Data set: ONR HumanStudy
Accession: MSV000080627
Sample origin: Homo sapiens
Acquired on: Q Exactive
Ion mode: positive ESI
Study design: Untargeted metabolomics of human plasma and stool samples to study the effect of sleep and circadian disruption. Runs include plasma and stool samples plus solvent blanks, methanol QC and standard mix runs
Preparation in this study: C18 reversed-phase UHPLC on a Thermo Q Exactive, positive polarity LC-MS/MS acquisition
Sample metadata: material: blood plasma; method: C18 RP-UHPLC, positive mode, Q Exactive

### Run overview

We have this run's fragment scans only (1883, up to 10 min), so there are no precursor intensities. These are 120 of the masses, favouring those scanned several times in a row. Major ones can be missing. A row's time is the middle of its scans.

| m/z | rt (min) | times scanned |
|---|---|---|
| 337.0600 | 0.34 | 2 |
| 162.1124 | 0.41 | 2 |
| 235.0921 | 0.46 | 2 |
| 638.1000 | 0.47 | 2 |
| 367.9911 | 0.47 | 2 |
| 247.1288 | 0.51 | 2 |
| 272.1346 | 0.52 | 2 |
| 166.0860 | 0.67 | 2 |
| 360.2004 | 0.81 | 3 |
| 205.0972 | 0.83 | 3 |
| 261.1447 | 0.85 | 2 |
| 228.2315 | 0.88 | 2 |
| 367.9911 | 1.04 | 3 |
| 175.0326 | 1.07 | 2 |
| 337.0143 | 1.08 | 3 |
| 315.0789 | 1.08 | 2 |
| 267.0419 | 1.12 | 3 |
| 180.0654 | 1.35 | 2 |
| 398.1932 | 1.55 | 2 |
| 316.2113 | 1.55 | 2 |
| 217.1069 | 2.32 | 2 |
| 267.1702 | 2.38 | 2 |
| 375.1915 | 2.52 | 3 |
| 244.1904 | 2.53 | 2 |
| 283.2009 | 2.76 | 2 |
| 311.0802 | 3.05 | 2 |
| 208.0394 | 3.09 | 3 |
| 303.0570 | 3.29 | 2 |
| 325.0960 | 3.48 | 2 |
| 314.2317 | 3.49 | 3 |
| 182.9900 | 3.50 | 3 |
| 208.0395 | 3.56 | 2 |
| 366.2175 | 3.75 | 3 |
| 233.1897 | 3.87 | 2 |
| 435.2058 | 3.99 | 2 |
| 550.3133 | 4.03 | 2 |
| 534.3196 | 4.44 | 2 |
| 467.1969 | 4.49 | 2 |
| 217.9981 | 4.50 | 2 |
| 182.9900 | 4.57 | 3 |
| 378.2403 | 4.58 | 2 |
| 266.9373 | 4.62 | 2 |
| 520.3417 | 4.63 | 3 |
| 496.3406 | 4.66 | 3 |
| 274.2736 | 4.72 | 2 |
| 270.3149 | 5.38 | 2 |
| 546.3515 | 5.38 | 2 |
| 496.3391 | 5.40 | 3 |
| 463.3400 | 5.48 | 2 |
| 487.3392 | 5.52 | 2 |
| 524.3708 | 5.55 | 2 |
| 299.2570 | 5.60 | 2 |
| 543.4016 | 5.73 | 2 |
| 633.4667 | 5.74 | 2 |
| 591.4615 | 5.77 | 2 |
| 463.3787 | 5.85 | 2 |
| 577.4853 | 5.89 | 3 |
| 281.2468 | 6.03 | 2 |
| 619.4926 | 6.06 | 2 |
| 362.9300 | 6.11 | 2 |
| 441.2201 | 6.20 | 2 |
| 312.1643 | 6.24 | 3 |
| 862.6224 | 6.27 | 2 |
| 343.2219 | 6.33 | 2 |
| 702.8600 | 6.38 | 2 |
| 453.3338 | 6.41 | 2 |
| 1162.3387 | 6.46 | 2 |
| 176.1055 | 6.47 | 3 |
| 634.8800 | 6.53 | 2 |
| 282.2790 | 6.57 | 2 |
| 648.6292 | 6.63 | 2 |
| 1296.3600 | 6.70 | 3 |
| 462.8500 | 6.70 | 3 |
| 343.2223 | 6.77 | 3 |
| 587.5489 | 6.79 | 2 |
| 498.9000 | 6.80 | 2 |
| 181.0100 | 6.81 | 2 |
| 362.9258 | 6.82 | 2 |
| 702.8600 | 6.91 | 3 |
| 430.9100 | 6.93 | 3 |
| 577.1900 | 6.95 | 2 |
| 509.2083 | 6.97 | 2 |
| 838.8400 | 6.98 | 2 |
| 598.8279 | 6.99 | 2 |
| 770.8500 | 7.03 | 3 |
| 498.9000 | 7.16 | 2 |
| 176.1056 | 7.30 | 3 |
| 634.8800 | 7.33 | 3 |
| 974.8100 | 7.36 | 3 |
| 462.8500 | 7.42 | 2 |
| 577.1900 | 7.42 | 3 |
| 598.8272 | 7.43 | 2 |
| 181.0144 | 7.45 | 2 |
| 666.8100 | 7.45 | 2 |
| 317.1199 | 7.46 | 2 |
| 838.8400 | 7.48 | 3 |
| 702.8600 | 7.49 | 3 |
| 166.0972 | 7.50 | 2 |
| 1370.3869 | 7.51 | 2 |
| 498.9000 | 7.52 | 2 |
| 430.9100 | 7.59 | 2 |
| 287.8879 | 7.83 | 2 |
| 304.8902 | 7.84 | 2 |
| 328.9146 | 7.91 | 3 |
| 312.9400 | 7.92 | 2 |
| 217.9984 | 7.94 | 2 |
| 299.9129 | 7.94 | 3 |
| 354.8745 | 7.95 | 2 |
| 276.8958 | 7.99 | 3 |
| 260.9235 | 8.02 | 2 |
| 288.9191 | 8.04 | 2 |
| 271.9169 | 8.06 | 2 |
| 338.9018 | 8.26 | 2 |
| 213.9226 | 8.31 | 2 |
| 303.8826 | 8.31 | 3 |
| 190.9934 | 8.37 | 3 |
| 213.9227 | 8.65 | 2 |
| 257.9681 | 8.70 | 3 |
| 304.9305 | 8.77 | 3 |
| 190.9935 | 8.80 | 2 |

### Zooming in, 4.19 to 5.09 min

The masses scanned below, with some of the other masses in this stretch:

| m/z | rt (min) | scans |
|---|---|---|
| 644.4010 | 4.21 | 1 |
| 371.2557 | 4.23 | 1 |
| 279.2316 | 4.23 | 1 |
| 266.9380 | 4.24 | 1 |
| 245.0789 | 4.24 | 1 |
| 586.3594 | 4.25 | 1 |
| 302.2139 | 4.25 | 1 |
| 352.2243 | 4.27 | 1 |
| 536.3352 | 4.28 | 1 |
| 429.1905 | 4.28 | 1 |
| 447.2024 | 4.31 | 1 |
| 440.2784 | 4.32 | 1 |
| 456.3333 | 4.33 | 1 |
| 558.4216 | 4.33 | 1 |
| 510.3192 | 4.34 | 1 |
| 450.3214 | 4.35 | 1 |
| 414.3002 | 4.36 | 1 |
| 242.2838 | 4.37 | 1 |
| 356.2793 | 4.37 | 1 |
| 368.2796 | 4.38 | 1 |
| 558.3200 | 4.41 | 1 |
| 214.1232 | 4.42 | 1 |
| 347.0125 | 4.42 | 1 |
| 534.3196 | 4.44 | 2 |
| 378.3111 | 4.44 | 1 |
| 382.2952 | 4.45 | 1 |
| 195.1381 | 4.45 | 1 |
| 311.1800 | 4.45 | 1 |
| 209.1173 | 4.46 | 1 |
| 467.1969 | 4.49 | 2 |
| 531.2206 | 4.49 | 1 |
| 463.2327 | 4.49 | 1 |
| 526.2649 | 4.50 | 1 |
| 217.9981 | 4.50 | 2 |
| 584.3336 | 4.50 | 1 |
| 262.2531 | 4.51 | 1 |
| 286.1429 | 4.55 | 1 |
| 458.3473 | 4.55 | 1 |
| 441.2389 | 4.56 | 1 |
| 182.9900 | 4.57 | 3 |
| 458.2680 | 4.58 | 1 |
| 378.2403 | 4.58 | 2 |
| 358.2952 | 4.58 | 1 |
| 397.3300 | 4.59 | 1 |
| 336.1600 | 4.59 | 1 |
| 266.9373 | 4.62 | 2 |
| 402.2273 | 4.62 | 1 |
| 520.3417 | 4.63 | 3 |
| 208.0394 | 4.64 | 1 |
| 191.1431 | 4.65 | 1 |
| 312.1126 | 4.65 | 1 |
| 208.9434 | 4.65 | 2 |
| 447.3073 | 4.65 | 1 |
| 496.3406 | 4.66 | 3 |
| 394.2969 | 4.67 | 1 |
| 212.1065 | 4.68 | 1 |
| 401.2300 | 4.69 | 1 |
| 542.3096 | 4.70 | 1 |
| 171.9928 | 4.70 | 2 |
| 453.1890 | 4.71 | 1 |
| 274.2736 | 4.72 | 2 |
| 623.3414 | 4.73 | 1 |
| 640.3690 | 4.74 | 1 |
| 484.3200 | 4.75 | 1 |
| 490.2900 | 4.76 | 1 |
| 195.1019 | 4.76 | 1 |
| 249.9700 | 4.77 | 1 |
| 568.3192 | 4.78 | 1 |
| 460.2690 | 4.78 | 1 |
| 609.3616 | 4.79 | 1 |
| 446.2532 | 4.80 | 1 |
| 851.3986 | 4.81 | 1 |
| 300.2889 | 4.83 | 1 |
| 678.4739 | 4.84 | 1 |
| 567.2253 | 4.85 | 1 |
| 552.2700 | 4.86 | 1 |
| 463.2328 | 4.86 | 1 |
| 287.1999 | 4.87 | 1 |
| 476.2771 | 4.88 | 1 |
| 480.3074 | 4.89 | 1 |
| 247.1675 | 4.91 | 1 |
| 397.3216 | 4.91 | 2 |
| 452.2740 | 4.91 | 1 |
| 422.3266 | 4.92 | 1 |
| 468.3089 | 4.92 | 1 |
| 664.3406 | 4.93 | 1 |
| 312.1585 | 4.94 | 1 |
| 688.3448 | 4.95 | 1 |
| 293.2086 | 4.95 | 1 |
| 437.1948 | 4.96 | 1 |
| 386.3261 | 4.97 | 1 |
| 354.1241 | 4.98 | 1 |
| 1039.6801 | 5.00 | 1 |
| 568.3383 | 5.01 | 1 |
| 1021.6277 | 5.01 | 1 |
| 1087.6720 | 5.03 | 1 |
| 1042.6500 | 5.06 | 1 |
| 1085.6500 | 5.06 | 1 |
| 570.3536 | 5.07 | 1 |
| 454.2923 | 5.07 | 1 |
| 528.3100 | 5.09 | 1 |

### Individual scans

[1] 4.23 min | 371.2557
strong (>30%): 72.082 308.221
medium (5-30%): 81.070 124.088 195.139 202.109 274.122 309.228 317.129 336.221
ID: Tentative composition C24H35O3+. This scan alone may not settle the call. Much of the strong signal is not assigned to this ion.

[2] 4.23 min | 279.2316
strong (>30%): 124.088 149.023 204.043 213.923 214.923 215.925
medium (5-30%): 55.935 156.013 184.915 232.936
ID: The ion is C18H31O2+. Much of the strong signal is not assigned to this ion.

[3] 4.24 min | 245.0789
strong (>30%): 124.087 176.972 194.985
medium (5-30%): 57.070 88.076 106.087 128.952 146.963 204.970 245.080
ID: The ion is C12H14NaO4+. Another ion of the same compound would help confirm this. Much of the strong signal is not assigned to this ion.

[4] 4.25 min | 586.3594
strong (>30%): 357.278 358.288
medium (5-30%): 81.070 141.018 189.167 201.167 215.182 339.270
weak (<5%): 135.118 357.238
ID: Tentatively chenodeoxycholoyl-24-O-(beta-glucuronate), CC(CCC(=O)OC1OC(C(=O)O)C(O)C(O)C1O)C1CCC2C3C(O)CC4CC(O)CCC4(C)C3CCC12C or a related isomer (C30H48O10, [M+NH4]+). Confidence 0.51. Likely class: Steroids and steroid derivatives. This scan alone may not settle the call.
Chance of each structure for C30H48O10 [M+NH4]+:
chenodeoxycholoyl-24-O-(beta-glucuronate), CC(CCC(=O)OC1OC(C(=O)O)C(O)C(O)C1O)C1CCC2C3C(O)CC4CC(O)CCC4(C)C3CCC12C: 21%
hyodeoxycholate 6-O-(beta-glucuronate), CC(CCC(=O)O)C1CCC2C3CC(OC4OC(C(=O)O)C(O)C(O)C4O)C4CC(O)CCC4(C)C3CCC12C: 8%
CC(CCC(=O)O)C1CCC2C3C(O)CC4CC(OC5OC(C(=O)O)C(O)C(O)C5O)CCC4(C)C3CCC12C: 6%
deoxycholic acid 3-glucuronide, CC(CCC(=O)O)C1CCC2C3CCC4CC(OC5OC(C(=O)O)C(O)C(O)C5O)CCC4(C)C3CC(O)C12C: 5%
deoxycholoyl-24-O-(beta-glucuronate), CC(CCC(=O)OC1OC(C(=O)O)C(O)C(O)C1O)C1CCC2C3CCC4CC(O)CCC4(C)C3CC(O)C12C: 4%
none of these: 56%
Annotated peaks:
81.070 C6H9+
135.118 C10H15+
141.018 C6H5O4+
357.278 C24H37O2+
358.288 C24H38O2+•

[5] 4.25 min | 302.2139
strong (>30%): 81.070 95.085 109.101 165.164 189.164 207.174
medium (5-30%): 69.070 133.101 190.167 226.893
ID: Tentative composition C16H32NO2S+. Confidence 0.81.
Annotated peaks:
69.070 C5H9+
81.070 C6H9+
95.085 C7H11+
109.101 C8H13+
133.101 C10H13+
165.164 C12H21+
189.164 C14H21+
207.174 C14H23O+

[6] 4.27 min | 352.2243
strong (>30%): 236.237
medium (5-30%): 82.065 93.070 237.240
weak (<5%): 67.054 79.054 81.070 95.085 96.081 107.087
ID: The ion is C16H35NO5P+.

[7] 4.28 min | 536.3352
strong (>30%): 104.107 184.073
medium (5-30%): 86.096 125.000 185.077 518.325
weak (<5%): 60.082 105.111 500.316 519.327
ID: Tentatively the lipid LPC 18:2;O (C26H50NO8P, [M+H]+). Confidence 0.95.
Annotated peaks:
86.096 C5H12N+
104.107 C5H14NO+
125.000 C2H6O4P+
184.073 C5H15NO4P+
500.316 C26H47NO6P+
518.325 C26H49NO7P+

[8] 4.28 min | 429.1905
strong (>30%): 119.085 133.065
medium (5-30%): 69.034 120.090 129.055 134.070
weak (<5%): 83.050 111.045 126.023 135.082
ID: Tentative composition C24H29O7+. Confidence 0.88.
Annotated peaks:
69.034 C4H5O+
111.045 C6H7O2+
119.085 C9H11+
129.055 C6H9O3+
133.065 C9H9O+

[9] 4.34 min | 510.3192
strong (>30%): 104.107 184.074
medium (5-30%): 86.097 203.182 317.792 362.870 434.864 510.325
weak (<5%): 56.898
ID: Tentatively the lipid LPC 16:1;O (C24H48NO8P, [M+H]+). Confidence 0.93.
Annotated peaks:
86.097 C5H12N+
104.107 C5H14NO+
184.074 C5H15NO4P+

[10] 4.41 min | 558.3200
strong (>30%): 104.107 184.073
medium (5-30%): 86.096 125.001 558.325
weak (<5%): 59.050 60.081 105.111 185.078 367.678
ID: Tentatively the lipid LPC 20:5;O (C28H48NO8P, [M+H]+). Confidence 0.67.
Annotated peaks:
86.096 C5H12N+
104.107 C5H14NO+
125.001 C2H6O4P+
184.073 C5H15NO4P+
558.325 C28H49NO8P+ (precursor)

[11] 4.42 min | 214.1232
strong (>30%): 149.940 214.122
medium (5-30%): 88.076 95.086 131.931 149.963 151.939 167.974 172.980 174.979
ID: Tentative composition C14H16NO+. The call may need more than this one scan.

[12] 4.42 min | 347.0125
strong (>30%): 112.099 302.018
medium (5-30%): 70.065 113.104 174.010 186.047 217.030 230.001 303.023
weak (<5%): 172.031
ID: Reads as iron adduct ion (FeC7H17NO11+). Confidence 0.68.

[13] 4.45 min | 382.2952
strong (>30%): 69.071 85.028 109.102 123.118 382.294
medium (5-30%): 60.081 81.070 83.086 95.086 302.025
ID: The ion is C22H40NO4+. Confidence 1.00.
Annotated peaks:
60.081 C3H10N+
69.071 C5H9+
81.070 C6H9+
83.086 C6H11+
85.028 C4H5O2+
95.086 C7H11+
109.102 C8H13+
382.294 C22H40NO4+ (precursor)

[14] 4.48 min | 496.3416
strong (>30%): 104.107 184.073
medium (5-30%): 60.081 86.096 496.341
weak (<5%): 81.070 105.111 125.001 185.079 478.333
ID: [M]+ of LPC 16:0, C24H51NO7P; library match, given at the level the spectrum supports. The spectrum gives chain length, not branching or attachment site. (lysophosphatidylcholine).
Annotated peaks:
60.081 C3H10N+
86.096 C5H12N+
104.107 C5H14NO+
184.073 C5H15NO4P+
496.341 C24H51NO7P+ (precursor)

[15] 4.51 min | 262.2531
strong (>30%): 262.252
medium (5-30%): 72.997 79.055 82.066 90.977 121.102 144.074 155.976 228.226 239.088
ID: Tentative composition C18H32N+. This scan alone may not settle the call.

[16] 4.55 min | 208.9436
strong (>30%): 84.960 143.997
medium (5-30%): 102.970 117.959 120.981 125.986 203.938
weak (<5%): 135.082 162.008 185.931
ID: Likely inorganic or metal-containing ion. Confidence 0.80.

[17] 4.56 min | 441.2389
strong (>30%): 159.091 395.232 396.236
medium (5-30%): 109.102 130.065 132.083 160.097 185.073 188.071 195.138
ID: Mass differences fit CH2O2 to 395.232. By mass alone: 159.091 C10H11N2+, 130.065 C9H8N+, 109.102 C8H13+. No confident formula. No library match.

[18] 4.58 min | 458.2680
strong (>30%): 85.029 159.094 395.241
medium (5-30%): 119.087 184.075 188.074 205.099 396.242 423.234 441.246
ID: Tentatively tirofiban, CCCCS(=O)(=O)NC(Cc1ccc(OCCCCC2CCNCC2)cc1)C(=O)O or a related isomer (C22H36N2O5S, [M+NH4]+). Confidence 0.69.
Chance of each structure for C22H36N2O5S [M+NH4]+:
tirofiban, CCCCS(=O)(=O)NC(Cc1ccc(OCCCCC2CCNCC2)cc1)C(=O)O: 15%
none of these: 85%
Annotated peaks:
85.029 C4H5O2+
188.074 C8H14NO2S+
395.241 C20H33N3O5+•

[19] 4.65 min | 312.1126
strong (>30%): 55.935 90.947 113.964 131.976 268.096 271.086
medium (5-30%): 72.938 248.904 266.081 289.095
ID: No confident formula. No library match.

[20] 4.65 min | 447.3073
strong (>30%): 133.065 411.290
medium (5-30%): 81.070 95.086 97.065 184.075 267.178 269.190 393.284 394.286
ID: Tentative composition C27H43O5+. This scan alone may not settle the call. Confidence 0.72.
Chance of each structure for C27H42O5 [M+H]+:
7alpha,12alpha-dihydroxy-3-oxocholest-4-en-27-oic acid, CC(CCCC(C)C1CCC2C3C(O)CC4=CC(=O)CCC4(C)C3CC(O)C12C)C(=O)O: 43%
CC(CCC(=O)C(C)(C)O)C1CCC2C3C(O)CC4=CC(=O)CCC4(C)C3CC(O)C12C: 3%
none of these: 54%
Annotated peaks:
81.070 C6H9+
95.086 C7H11+
97.065 C6H9O+
133.065 C9H9O+
269.190 C19H25O+
411.290 C27H39O3+

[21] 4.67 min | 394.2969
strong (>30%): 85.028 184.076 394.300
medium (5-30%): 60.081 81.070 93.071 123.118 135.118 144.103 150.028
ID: By mass alone: 93.071 C7H9+, 85.028 C4H5O2+, 81.070 C6H9+, 60.081 C3H10N+. Ranked ion formulas (unconfirmed): C23H40NO4+, score 0.27; C20H44NO4S+, score 0.10. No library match.

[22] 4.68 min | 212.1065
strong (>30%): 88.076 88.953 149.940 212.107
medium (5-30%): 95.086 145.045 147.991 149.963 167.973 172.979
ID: Tentative composition C14H14NO+. May be an in-source fragment.

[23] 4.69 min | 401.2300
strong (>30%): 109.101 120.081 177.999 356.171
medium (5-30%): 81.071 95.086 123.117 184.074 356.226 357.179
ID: Mass differences fit C2H7N to 356.171. By mass alone: 123.117 C9H15+, 120.081 C8H10N+, 109.101 C8H13+, 95.086 C7H11+, 81.071 C6H9+. No confident formula. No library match.

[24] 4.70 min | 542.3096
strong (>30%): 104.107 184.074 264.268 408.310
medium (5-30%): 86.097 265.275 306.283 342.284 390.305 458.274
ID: Tentative composition C24H49NO10P+. This scan alone may not settle the call. Confidence 0.71.
Annotated peaks:
86.097 C5H12N+
104.107 C5H14NO+
184.074 C5H15NO4P+
264.268 C18H34N+

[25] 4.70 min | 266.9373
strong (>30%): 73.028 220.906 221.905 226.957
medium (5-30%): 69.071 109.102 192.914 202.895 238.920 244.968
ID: Likely inorganic or metal-containing ion. Confidence 0.80.

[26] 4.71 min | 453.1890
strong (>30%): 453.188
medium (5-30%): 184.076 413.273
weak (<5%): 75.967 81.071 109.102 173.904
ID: By mass alone: 109.102 C8H13+, 81.071 C6H9+. No confident formula. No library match.

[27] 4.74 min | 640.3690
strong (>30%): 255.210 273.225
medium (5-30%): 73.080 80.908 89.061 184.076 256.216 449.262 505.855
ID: Tentative composition C33H54NO11+. Confidence 0.64.
Annotated peaks:
89.061 C4H9O2+
184.076 C12H10NO+
255.210 C19H27+

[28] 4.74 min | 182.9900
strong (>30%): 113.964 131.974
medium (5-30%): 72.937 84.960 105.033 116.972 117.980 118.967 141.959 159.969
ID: Likely inorganic or metal-containing ion. Confidence 0.80.

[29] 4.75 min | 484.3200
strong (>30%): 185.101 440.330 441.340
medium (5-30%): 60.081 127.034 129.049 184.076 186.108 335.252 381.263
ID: Mass differences fit CO2 to 440.330. By mass alone: 60.081 C3H10N+. No confident formula. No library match.

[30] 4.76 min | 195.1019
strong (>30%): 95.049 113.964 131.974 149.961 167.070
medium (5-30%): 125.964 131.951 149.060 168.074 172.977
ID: Tentatively Ethyl 4-ethoxybenzoate, CCOC(=O)c1ccc(OCC)cc1 or a related isomer (C11H14O3, [M+H]+). Much of the strong signal is not assigned to this ion.

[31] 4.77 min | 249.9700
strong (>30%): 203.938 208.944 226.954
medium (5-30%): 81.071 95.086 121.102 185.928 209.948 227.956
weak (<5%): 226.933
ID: No confident formula. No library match.

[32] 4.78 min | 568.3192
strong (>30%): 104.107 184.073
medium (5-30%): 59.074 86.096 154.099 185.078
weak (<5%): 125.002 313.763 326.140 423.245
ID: Tentatively the lipid PC 18:1;O2 (C26H50NO10P, [M+H]+). Confidence 0.65.
Annotated peaks:
86.096 C5H12N+
104.107 C5H14NO+
184.073 C5H15NO4P+

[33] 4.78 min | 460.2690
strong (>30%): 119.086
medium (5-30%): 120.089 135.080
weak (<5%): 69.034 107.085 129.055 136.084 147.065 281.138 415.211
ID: By mass alone: 119.086 C9H11+. No confident formula. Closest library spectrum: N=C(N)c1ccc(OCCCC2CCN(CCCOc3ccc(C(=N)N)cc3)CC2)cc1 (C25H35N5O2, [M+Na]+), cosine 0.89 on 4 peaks; too weak to name it.

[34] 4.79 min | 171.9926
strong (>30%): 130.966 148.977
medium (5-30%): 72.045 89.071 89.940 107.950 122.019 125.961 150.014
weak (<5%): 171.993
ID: Likely inorganic or metal-containing ion. Confidence 0.80.

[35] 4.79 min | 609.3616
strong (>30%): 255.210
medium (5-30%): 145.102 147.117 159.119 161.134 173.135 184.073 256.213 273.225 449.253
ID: Ion C33H53O10+, likely [M+H]+ of C33H52O10; structure open. Confidence 0.96. Likely class: Steroids and steroid derivatives.
Annotated peaks:
147.117 C11H15+
255.210 C19H27+
449.253 C25H37O7+

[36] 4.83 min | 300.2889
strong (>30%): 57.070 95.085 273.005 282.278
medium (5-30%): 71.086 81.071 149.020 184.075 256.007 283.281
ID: The ion is C18H38NO2+. Confidence 1.00.
Annotated peaks:
57.070 C4H9+
71.086 C5H11+
81.071 C6H9+
95.085 C7H11+
282.278 C18H36NO+

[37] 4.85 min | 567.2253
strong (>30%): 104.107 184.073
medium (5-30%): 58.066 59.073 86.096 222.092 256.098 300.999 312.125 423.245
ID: By mass alone: 104.107 C5H14NO+, 86.096 C5H12N+, 58.066 C3H8N+. No confident formula. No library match.

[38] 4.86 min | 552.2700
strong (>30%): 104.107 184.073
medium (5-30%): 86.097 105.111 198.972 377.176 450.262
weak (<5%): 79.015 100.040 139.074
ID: By mass alone: 104.107 C5H14NO+, 86.097 C5H12N+. No confident formula. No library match.

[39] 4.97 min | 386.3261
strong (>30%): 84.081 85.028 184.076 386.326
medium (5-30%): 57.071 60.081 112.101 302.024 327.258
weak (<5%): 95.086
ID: Precursor ion composition C22H44NO4+; no structure assigned.
Annotated peaks:
57.071 C4H9+
60.081 C3H10N+
84.081 C5H10N+
85.028 C4H5O2+
95.086 C7H11+
386.326 C22H44NO4+ (precursor)

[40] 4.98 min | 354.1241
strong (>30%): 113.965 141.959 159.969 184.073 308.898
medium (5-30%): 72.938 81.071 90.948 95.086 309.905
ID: By mass alone: 95.086 C7H11+, 81.071 C6H9+. No confident formula. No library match.

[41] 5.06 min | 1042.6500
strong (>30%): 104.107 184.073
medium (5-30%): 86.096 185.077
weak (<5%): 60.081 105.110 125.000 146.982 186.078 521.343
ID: By mass alone: 104.107 C5H14NO+, 86.096 C5H12N+. No confident formula. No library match.

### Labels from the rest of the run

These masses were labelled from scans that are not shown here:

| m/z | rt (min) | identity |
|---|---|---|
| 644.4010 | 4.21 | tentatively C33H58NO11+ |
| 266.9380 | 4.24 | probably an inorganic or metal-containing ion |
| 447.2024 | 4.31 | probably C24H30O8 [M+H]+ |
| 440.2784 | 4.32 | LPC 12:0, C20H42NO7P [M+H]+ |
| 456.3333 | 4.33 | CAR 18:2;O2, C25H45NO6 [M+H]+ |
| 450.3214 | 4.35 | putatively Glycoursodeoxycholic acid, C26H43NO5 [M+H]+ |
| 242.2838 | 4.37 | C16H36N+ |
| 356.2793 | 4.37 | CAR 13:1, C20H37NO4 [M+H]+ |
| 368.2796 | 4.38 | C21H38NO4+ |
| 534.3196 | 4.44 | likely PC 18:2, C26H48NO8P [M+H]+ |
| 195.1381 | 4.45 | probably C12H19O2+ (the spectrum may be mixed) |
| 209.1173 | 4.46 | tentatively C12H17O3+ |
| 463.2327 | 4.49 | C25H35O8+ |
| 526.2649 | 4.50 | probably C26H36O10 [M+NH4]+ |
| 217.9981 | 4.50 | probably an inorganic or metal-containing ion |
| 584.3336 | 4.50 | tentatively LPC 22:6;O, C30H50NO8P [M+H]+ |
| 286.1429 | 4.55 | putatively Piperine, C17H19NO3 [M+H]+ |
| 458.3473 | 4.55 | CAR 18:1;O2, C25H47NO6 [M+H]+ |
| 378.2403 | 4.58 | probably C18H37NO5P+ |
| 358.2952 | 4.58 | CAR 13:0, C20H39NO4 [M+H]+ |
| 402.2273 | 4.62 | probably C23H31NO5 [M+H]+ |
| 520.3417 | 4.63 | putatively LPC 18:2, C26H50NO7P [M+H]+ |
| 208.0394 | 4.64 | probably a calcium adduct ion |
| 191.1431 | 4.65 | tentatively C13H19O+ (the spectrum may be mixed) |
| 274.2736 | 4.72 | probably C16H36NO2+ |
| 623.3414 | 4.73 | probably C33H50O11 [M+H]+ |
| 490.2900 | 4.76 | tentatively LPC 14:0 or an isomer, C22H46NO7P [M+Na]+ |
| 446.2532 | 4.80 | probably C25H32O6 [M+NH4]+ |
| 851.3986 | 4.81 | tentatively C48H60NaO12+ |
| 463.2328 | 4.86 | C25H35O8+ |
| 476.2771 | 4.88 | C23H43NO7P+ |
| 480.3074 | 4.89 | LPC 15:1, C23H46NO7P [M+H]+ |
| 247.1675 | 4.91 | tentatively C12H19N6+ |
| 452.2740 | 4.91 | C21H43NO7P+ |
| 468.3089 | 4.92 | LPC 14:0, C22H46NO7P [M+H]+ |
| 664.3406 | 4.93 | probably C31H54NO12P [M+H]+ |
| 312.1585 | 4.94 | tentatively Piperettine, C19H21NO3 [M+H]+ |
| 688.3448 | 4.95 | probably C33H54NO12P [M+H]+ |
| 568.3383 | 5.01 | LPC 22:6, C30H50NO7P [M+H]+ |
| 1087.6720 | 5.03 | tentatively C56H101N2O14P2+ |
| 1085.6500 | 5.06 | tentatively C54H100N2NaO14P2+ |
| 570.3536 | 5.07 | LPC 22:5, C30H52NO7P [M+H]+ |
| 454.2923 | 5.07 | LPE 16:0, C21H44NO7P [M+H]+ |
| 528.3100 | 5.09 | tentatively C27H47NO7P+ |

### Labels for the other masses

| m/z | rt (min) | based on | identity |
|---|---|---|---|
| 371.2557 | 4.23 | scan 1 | tentatively C24H35O3+ (the spectrum may be mixed) |
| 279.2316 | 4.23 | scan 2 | probably C18H31O2+ (the spectrum may be mixed) |
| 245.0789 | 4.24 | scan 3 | probably C12H14NaO4+ (the spectrum may be mixed) |
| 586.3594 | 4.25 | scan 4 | tentatively chenodeoxycholoyl-24-O-(beta-glucuronate) or an isomer, C30H48O10 [M+NH4]+ |
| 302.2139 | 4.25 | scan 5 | tentatively C16H32NO2S+ |
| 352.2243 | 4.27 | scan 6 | probably C16H35NO5P+ |
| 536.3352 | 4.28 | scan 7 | tentatively LPC 18:2;O, C26H50NO8P [M+H]+ |
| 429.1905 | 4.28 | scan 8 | tentatively C24H29O7+ |
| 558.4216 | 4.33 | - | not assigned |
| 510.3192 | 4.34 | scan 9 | tentatively LPC 16:1;O, C24H48NO8P [M+H]+ |
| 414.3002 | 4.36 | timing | probably [M+H-2H2O]+ of the molecule that gives 450.3214 (putatively Glycoursodeoxycholic acid) |
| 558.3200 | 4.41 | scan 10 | tentatively LPC 20:5;O, C28H48NO8P [M+H]+ |
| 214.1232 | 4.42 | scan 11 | tentatively C14H16NO+ |
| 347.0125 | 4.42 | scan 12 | probably an iron adduct ion |
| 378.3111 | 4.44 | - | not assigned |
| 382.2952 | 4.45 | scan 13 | C22H40NO4+ |
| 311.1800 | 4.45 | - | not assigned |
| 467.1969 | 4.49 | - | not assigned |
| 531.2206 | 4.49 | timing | probably [M+Na]+ of the molecule that gives 526.2649 (C26H36O10) |
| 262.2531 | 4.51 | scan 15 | tentatively C18H32N+ |
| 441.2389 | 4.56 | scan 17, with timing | probably [M+H]+ of the molecule that gives 458.2680 (tentatively tirofiban or an isomer) |
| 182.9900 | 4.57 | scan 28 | probably an inorganic or metal-containing ion |
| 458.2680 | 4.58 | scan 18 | tentatively tirofiban or an isomer, C22H36N2O5S [M+NH4]+ |
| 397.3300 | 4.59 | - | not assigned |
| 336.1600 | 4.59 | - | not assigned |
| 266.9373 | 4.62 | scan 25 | probably an inorganic or metal-containing ion |
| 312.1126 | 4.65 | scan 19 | not assigned |
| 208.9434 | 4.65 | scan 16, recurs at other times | probably an inorganic or metal-containing ion (perhaps background, or a peak's tail) |
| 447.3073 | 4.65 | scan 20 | tentatively C27H43O5+ |
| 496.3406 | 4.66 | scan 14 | putatively LPC 16:0, C24H51NO7P [M]+ |
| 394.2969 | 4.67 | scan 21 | not assigned |
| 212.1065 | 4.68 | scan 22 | tentatively C14H14NO+ |
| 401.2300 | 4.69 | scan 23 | not assigned |
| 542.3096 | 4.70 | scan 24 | tentatively C24H49NO10P+ |
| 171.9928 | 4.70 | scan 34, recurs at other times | probably an inorganic or metal-containing ion (perhaps background, or a peak's tail) |
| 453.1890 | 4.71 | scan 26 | not assigned |
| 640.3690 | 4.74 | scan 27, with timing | probably [M+NH4]+ of the molecule that gives 623.3414 (C33H50O11) |
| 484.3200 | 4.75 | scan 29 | not assigned |
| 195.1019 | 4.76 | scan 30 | tentatively Ethyl 4-ethoxybenzoate or an isomer, C11H14O3 [M+H]+ (the spectrum may be mixed) |
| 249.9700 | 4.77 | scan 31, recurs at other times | not assigned (perhaps background, or a peak's tail) |
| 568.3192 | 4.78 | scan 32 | tentatively PC 18:1;O2, C26H50NO10P [M+H]+ |
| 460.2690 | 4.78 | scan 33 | not assigned |
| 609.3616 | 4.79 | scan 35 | probably C33H52O10 [M+H]+ |
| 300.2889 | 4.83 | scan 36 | C18H38NO2+ |
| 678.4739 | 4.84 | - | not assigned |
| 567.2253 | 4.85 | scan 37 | not assigned |
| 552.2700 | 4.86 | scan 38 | not assigned |
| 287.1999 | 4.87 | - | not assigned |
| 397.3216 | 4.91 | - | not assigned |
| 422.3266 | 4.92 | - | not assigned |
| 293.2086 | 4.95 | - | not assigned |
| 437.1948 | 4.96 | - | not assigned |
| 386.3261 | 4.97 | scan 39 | C22H44NO4+ |
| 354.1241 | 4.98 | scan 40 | not assigned |
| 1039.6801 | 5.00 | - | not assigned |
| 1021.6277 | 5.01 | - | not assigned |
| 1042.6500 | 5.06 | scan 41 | not assigned |

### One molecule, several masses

- At 4.35 min, 2 masses probably come from one molecule, putatively Glycoursodeoxycholic acid (C26H43NO5): 450.3214 [M+H]+ and 414.3002 [M+H-2H2O]+.
- At 4.50 min, 2 masses probably come from one molecule, C26H36O10: 526.2649 [M+NH4]+ and 531.2206 [M+Na]+.
- At 4.58 min, 2 masses probably come from one molecule, tentatively tirofiban or an isomer (C22H36N2O5S): 458.2680 [M+NH4]+ and 441.2389 [M+H]+.
- At 4.73 min, 2 masses probably come from one molecule, C33H50O11: 623.3414 [M+H]+ and 640.3690 [M+NH4]+.